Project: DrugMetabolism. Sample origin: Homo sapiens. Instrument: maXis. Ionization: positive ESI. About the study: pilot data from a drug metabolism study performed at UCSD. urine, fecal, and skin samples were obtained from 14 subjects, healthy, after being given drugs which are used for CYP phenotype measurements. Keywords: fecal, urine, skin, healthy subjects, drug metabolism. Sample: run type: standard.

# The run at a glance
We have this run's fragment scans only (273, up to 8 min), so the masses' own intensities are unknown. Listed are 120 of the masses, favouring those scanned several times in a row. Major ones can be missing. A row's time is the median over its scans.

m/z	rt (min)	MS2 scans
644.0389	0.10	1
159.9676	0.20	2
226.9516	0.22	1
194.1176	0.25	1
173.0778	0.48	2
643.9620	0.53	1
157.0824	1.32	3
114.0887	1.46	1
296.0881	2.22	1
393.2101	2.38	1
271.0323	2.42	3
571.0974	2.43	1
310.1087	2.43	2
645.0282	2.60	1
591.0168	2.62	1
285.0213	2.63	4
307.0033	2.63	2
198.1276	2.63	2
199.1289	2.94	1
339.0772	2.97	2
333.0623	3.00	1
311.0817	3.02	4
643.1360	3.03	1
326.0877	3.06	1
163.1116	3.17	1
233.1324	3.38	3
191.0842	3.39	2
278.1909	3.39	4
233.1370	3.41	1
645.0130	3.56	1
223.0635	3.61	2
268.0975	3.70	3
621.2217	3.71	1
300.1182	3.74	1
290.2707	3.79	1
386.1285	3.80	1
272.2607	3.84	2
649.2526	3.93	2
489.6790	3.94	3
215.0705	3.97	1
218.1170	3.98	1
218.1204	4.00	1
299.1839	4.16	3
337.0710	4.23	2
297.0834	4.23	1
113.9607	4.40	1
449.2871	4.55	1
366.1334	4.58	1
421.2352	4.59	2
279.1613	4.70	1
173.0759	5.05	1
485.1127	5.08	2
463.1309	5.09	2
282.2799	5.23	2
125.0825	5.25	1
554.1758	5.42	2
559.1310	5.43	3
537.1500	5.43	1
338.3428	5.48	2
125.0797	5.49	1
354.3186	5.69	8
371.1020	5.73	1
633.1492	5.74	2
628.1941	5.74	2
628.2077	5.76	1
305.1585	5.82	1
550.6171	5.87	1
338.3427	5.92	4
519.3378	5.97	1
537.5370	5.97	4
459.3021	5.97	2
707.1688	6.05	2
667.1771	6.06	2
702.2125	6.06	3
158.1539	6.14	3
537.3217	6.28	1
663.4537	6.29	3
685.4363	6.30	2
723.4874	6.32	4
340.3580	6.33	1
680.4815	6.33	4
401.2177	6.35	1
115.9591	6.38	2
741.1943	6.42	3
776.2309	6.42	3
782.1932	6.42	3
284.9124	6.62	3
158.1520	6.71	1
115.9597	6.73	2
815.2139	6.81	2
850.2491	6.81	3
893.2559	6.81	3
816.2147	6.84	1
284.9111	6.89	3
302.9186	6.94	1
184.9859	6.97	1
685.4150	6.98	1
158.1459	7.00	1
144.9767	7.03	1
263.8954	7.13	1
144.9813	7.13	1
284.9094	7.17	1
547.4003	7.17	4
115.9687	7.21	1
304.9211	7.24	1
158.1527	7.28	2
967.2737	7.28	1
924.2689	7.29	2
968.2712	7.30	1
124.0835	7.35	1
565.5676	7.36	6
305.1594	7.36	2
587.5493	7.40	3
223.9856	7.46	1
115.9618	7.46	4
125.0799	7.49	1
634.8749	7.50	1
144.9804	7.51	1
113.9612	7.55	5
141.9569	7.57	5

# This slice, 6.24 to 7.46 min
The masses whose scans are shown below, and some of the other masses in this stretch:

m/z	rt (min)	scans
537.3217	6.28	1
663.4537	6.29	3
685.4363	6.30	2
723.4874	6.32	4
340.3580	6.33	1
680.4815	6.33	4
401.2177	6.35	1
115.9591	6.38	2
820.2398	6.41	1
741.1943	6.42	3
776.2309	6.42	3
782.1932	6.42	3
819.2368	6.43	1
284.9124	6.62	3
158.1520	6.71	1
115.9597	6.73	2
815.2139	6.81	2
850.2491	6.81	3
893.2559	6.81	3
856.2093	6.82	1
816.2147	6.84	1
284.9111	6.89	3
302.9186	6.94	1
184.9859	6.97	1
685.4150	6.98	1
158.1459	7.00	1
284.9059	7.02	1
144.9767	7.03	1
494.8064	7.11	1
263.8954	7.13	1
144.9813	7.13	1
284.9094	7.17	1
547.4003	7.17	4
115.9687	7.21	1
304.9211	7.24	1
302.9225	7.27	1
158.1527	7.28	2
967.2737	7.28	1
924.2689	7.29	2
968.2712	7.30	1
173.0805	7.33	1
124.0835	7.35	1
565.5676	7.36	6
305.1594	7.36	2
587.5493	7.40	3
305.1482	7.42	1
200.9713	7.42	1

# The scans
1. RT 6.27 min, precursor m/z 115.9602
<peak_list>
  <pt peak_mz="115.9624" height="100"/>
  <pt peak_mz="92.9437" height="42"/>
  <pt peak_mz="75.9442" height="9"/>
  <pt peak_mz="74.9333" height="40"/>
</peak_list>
Likely inorganic or metal-containing ion. Confidence 0.80.

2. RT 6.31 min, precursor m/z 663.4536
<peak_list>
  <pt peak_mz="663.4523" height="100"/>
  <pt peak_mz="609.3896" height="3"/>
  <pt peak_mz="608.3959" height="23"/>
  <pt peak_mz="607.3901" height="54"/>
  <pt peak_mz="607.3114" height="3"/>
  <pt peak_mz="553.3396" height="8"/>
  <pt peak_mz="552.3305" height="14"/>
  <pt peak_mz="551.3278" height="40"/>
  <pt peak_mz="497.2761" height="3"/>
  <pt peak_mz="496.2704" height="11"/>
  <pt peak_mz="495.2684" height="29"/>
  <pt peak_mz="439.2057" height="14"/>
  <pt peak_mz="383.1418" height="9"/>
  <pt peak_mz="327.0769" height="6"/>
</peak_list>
Losses: C4H8 (butene) to 607.3901. Level 2: Tris(2,4-di-tert-butylphenyl)phosphate | C42H63O4P | [M+H]+ | CC(C)(C)c1ccc(OP(=O)(Oc2ccc(C(C)(C)C)cc2C(C)(C)C)Oc2ccc(C(C)(C)C)cc2C(C)(C)C)c(C(C)(C)C)c1

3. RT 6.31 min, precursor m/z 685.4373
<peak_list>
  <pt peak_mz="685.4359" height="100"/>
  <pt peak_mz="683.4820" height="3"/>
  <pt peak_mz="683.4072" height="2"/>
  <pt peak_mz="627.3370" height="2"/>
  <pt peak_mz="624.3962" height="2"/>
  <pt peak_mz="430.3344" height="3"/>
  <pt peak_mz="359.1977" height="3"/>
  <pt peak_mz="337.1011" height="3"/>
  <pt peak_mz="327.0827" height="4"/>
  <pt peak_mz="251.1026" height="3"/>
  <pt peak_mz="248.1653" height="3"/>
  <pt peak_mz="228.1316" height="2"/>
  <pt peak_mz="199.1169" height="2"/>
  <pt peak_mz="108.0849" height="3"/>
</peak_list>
Comes out with scan 2, and the two masses fit one molecule, C42H63O4P, as [M+H]+ there and [M+Na]+ here. The ion is then C42H63NaO4P+.

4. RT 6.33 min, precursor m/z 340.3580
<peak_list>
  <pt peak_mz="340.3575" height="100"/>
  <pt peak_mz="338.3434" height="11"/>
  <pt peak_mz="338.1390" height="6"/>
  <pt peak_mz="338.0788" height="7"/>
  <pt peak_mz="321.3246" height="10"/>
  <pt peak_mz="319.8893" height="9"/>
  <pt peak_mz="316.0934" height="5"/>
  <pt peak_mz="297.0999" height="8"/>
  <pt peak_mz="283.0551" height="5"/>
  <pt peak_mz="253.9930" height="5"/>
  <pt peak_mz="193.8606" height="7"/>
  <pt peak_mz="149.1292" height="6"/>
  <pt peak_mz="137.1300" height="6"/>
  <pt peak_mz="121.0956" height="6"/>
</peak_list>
Best ion formula, uncertain: C22H46NO+. This scan alone may not settle the call.

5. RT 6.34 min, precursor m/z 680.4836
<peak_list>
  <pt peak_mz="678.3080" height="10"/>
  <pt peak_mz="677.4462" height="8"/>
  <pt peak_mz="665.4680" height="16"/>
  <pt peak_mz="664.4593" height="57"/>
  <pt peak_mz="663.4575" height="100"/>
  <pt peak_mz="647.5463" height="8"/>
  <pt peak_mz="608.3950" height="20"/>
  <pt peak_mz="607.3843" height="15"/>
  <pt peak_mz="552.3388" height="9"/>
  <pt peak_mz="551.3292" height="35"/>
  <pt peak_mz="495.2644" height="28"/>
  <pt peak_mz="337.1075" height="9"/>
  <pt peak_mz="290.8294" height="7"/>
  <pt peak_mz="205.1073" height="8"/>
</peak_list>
Appears at about the same time as scan 2, and the two masses fit one molecule, C42H63O4P, as [M+H]+ there and [M+NH4]+ here. Mass differences fit NH3 to 663.4575. [M+NH4]+ of C42H63O4P, probably Tris(2,4-di-tert-butylphenyl)phosphate, CC(C)(C)c1ccc(OP(=O)(Oc2ccc(C(C)(C)C)cc2C(C)(C)C)Oc2ccc(C(C)(C)C)cc2C(C)(C)C)c(C(C)(C)C)c1. This scan alone may not settle the call. Confidence 0.71.
Structure candidates for C42H63O4P [M+NH4]+, most likely first:
0.71 Tris(2,4-di-tert-butylphenyl)phosphate, CC(C)(C)c1ccc(OP(=O)(Oc2ccc(C(C)(C)C)cc2C(C)(C)C)Oc2ccc(C(C)(C)C)cc2C(C)(C)C)c(C(C)(C)C)c1
0.29 not listed

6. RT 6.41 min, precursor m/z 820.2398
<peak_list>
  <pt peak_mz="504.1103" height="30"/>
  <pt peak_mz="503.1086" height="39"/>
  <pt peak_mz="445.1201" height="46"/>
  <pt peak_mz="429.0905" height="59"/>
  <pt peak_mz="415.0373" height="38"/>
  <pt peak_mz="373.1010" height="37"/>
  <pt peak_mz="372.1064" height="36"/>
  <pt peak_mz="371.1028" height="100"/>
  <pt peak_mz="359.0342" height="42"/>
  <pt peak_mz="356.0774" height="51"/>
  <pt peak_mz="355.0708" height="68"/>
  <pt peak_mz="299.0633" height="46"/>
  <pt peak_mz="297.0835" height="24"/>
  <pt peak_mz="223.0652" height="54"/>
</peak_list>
Likely siloxane background ion. This scan alone may not settle the call. Confidence 0.93.

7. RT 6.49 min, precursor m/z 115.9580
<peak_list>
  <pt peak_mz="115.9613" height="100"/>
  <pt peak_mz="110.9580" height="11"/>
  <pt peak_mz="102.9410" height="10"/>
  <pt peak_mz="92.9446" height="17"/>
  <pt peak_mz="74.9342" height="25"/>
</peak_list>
Likely inorganic or metal-containing ion. Confidence 0.80.

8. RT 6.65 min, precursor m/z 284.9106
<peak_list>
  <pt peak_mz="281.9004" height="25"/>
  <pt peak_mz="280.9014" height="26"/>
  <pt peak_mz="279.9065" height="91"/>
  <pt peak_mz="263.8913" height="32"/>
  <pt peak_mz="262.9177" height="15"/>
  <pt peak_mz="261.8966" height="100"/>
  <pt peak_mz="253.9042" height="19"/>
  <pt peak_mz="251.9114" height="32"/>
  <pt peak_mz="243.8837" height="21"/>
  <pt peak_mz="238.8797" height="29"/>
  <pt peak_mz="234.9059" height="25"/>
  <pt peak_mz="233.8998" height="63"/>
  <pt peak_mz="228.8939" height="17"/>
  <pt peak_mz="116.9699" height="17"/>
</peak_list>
Likely inorganic or metal-containing ion. Confidence 0.80.

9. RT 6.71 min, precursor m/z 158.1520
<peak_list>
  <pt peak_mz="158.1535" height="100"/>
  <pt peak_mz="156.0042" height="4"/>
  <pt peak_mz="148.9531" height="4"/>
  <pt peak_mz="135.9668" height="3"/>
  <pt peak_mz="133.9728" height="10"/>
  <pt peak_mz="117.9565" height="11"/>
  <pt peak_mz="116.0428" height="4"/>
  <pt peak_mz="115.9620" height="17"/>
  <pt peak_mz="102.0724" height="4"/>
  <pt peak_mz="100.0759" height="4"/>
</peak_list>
Best ion formula, uncertain: C9H20NO+.

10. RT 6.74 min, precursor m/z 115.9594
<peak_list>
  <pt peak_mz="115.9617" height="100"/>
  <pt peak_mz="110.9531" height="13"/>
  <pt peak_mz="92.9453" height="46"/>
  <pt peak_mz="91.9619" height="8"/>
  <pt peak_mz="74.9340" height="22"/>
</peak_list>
Likely inorganic or metal-containing ion. Confidence 0.80.

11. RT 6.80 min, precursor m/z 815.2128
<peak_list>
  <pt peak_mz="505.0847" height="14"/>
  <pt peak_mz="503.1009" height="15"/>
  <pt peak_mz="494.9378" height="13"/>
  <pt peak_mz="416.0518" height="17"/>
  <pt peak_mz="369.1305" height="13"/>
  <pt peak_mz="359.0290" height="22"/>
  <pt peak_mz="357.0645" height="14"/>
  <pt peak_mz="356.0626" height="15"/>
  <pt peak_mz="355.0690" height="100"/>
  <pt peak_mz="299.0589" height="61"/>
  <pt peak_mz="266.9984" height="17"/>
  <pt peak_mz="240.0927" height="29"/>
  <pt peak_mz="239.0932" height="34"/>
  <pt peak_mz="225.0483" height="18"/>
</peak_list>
Likely siloxane background ion. This scan alone may not settle the call. Confidence 0.93.

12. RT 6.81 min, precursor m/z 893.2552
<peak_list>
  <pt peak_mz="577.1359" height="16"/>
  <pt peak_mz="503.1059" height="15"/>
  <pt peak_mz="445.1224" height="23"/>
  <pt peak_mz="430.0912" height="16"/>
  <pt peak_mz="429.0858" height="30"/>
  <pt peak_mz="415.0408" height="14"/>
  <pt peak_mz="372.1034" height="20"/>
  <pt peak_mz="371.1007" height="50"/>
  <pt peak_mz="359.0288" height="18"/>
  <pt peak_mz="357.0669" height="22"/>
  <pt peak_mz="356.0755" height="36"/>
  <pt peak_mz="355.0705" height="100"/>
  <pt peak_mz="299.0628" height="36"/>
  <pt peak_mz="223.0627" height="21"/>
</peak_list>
Likely siloxane background ion. This scan alone may not settle the call. Confidence 0.93.

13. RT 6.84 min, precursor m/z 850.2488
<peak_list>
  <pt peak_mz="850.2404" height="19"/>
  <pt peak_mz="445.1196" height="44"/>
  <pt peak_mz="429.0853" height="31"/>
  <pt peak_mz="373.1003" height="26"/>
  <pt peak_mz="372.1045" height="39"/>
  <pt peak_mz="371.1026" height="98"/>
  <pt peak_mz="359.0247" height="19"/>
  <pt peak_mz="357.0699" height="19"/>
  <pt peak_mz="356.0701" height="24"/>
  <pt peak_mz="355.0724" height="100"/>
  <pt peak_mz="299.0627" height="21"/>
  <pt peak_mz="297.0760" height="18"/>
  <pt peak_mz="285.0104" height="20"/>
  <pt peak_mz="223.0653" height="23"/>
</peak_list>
Likely siloxane background ion. This scan alone may not settle the call. Confidence 0.93.

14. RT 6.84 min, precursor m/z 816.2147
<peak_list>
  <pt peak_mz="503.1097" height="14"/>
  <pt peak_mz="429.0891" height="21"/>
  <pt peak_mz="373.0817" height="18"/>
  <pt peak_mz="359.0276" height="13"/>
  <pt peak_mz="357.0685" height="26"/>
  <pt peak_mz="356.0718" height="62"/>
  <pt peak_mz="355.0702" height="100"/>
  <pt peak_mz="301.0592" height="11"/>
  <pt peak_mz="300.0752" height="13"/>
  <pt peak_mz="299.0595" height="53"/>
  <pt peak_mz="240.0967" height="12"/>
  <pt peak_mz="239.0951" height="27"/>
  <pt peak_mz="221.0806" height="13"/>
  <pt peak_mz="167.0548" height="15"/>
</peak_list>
Likely siloxane background ion. This scan alone may not settle the call. Confidence 0.93.

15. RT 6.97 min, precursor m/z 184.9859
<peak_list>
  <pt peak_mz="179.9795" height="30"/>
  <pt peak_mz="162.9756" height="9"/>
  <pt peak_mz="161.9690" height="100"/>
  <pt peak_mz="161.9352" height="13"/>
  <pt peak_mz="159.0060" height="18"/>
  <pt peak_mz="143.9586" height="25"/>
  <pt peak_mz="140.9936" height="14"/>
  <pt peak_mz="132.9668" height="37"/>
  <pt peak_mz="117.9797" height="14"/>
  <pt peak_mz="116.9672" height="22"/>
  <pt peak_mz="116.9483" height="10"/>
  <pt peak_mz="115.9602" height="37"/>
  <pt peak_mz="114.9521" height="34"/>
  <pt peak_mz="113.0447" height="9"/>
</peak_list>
Likely inorganic or metal-containing ion. Confidence 0.80.

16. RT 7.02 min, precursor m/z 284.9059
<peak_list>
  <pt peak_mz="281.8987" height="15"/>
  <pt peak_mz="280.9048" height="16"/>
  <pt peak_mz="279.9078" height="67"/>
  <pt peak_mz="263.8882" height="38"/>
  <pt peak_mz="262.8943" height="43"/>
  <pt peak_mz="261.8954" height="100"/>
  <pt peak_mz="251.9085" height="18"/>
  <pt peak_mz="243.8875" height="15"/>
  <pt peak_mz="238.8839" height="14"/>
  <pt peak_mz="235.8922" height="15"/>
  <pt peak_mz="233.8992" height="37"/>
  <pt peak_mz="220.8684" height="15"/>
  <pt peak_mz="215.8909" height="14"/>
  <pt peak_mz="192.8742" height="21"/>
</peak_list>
Likely inorganic or metal-containing ion. Confidence 0.80.

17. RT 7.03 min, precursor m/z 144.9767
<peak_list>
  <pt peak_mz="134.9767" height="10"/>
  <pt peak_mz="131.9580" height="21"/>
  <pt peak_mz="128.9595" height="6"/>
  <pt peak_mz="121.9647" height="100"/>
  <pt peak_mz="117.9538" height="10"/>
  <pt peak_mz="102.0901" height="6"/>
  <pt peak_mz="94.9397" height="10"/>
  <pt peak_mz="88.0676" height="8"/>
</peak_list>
Likely inorganic or metal-containing ion. Confidence 0.80.

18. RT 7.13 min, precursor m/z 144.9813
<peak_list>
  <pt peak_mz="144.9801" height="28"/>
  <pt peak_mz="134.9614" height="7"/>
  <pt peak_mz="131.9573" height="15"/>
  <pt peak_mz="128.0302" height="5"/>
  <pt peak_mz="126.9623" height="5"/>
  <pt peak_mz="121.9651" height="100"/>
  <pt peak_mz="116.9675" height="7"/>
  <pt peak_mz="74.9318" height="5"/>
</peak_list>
Best ion formula, uncertain: C5H2N2NaS+. This scan alone may not settle the call. Some main peaks are unassigned, so the spectrum may be mixed.

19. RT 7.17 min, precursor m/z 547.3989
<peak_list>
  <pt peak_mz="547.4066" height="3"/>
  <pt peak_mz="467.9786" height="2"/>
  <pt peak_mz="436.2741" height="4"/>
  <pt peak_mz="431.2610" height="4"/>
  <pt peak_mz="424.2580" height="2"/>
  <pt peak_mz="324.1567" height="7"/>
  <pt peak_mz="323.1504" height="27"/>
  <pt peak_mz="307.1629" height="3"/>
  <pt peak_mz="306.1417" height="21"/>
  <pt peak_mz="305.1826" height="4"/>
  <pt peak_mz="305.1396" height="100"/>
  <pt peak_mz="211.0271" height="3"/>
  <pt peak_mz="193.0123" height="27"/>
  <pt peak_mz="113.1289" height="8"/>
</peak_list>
Assigned ions: 323.1504 C17H23O6+, 305.1396 C17H21O5+, 193.0123 C9H5O5+. Ion C33H55O6+, likely [M+H]+ of C33H54O6; structure open. Confidence 0.94.

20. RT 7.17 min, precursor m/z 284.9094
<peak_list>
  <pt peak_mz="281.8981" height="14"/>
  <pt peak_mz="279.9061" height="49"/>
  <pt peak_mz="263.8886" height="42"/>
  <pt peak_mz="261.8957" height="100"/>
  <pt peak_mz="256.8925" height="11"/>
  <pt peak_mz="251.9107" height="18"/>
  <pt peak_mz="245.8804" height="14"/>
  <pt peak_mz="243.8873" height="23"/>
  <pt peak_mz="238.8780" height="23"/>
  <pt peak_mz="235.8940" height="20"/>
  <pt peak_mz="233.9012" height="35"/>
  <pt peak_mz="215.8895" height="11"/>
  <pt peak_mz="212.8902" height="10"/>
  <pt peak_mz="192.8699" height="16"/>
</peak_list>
Likely inorganic or metal-containing ion. Confidence 0.80.

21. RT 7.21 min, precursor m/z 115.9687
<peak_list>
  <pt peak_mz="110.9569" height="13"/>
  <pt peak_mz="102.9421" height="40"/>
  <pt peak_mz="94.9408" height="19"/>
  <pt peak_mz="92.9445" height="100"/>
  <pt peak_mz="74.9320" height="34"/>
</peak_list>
Likely inorganic or metal-containing ion. Confidence 0.80.

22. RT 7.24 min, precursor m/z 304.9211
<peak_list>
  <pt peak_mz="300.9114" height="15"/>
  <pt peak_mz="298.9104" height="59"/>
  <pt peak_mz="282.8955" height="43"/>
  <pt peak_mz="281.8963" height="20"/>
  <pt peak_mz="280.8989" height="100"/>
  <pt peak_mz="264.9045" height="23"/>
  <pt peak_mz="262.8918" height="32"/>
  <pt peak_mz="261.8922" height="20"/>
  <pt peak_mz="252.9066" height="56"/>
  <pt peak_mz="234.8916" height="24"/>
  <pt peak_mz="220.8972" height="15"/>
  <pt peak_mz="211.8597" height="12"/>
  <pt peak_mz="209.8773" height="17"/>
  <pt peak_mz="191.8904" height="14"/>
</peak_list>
Best ion formula, uncertain: C6H7Cl2N2O4S2+. This scan alone may not settle the call.

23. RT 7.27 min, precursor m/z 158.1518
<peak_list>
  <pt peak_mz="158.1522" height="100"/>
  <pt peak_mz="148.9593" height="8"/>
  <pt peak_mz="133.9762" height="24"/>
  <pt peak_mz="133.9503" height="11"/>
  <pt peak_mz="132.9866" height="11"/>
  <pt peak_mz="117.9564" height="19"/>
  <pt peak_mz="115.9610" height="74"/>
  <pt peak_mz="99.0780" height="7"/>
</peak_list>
Likely inorganic or metal-containing ion. Confidence 0.80.

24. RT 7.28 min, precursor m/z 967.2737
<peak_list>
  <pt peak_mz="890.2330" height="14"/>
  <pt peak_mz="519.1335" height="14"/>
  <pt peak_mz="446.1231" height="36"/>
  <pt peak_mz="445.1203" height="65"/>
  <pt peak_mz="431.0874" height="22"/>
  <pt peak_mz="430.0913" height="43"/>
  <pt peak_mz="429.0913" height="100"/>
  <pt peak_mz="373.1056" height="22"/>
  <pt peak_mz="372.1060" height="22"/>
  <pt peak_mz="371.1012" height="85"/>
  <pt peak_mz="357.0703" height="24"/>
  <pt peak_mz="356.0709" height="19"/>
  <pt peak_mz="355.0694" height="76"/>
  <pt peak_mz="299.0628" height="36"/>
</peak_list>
Likely siloxane background ion. Confidence 0.95.

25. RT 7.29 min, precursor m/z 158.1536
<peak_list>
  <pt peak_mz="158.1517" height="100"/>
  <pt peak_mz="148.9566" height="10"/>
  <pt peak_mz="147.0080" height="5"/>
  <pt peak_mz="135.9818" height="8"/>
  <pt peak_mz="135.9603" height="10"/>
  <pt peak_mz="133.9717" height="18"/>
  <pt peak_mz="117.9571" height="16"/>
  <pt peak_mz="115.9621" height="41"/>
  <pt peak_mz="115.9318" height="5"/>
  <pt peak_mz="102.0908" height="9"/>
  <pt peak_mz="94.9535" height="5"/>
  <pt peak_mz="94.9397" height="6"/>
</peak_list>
Likely inorganic or metal-containing ion. Confidence 0.80.

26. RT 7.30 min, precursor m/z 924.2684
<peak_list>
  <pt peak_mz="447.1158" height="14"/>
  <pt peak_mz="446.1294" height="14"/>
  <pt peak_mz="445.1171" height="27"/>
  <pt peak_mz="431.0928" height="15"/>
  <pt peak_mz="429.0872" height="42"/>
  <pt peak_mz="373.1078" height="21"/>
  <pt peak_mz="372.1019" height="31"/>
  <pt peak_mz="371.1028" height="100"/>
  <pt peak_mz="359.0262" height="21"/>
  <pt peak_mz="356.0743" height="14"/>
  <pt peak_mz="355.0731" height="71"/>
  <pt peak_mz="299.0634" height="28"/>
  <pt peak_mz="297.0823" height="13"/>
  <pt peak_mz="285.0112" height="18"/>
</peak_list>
Likely siloxane background ion. This scan alone may not settle the call. Confidence 0.93.

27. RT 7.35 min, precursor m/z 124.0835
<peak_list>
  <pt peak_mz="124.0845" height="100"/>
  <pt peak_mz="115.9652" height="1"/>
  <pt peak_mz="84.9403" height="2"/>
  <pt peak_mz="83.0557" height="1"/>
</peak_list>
Likely inorganic or metal-containing ion. This scan alone may not settle the call. Confidence 0.73.

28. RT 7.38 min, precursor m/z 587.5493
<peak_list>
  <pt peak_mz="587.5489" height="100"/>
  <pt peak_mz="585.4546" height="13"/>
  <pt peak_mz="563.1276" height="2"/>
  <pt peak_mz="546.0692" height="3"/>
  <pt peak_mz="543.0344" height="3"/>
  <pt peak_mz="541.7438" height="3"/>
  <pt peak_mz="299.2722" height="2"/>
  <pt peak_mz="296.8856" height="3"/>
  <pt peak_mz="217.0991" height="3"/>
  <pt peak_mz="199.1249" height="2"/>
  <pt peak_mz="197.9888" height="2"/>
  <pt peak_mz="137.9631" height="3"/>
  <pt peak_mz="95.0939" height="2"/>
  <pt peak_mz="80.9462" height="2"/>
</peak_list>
The ion is C36H72N2NaO2+. Another ion of the same compound would help confirm this.

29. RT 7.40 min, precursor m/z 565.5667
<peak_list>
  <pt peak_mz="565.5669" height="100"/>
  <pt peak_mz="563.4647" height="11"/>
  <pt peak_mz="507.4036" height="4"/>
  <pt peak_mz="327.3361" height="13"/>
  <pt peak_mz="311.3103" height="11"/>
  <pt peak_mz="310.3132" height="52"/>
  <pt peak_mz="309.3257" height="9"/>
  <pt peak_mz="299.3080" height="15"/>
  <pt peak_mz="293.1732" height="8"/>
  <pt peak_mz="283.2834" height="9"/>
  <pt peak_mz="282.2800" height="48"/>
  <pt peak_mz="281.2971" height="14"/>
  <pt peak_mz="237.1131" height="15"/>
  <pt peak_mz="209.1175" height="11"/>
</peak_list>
Assigned ions: 327.3361 C20H43N2O+, 282.2800 C18H36NO+. Best ion formula, uncertain: C36H73N2O2+.

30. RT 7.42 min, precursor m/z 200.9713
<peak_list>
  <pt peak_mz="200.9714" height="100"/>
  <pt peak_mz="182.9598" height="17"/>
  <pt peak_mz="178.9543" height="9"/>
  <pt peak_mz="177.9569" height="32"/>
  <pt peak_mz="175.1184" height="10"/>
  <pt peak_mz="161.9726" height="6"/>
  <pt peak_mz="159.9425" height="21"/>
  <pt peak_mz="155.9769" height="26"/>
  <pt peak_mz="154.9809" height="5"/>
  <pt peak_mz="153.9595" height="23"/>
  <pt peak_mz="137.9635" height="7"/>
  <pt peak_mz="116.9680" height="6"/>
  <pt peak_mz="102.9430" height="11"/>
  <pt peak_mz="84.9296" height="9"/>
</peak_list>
Likely inorganic or metal-containing ion. This scan alone may not settle the call. Confidence 0.77.

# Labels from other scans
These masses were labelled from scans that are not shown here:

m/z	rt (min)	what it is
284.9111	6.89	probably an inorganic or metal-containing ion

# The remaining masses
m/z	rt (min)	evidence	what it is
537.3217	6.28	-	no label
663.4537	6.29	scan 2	putatively Tris(2,4-di-tert-butylphenyl)phosphate, C42H63O4P [M+H]+, usually a lab contaminant
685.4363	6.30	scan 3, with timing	probably [M+Na]+ of the molecule that gives 663.4537 (putatively Tris(2,4-di-tert-butylphenyl)phosphate), usually a lab contaminant
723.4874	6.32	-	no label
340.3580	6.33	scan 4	tentatively C22H46NO+
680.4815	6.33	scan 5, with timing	probably [M+NH4]+ of the molecule that gives 663.4537 (putatively Tris(2,4-di-tert-butylphenyl)phosphate), usually a lab contaminant
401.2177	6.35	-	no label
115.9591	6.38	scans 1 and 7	probably an inorganic or metal-containing ion
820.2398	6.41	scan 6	probably a siloxane background ion
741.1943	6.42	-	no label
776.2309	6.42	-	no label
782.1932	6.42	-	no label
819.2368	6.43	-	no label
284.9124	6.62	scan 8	probably an inorganic or metal-containing ion
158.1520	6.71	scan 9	tentatively C9H20NO+
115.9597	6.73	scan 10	probably an inorganic or metal-containing ion
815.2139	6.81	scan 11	probably a siloxane background ion
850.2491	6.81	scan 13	probably a siloxane background ion
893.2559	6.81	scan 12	probably a siloxane background ion
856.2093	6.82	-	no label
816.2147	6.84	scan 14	probably a siloxane background ion
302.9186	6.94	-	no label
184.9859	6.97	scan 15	probably an inorganic or metal-containing ion
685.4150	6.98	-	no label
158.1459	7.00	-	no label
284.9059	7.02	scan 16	probably an inorganic or metal-containing ion
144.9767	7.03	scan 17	probably an inorganic or metal-containing ion
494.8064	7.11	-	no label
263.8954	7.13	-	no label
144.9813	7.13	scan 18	tentatively C5H2N2NaS+ (the spectrum may be mixed)
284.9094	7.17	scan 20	probably an inorganic or metal-containing ion
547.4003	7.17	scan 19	probably C33H54O6 [M+H]+
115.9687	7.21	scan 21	probably an inorganic or metal-containing ion
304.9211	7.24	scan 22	tentatively C6H7Cl2N2O4S2+
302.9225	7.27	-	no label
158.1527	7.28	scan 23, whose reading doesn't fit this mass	no label
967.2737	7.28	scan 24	probably a siloxane background ion
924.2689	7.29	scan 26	probably a siloxane background ion
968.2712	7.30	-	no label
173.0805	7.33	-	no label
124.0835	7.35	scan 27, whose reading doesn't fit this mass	no label
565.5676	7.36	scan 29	tentatively C36H73N2O2+
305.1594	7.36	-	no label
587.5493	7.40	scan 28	probably C36H72N2NaO2+
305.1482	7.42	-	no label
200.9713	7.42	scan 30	probably an inorganic or metal-containing ion

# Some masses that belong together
- At 6.29 min, 3 masses probably come from one molecule, putatively Tris(2,4-di-tert-butylphenyl)phosphate (C42H63O4P), usually a lab contaminant: 663.4537 [M+H]+, 685.4363 [M+Na]+ and 680.4815 [M+NH4]+.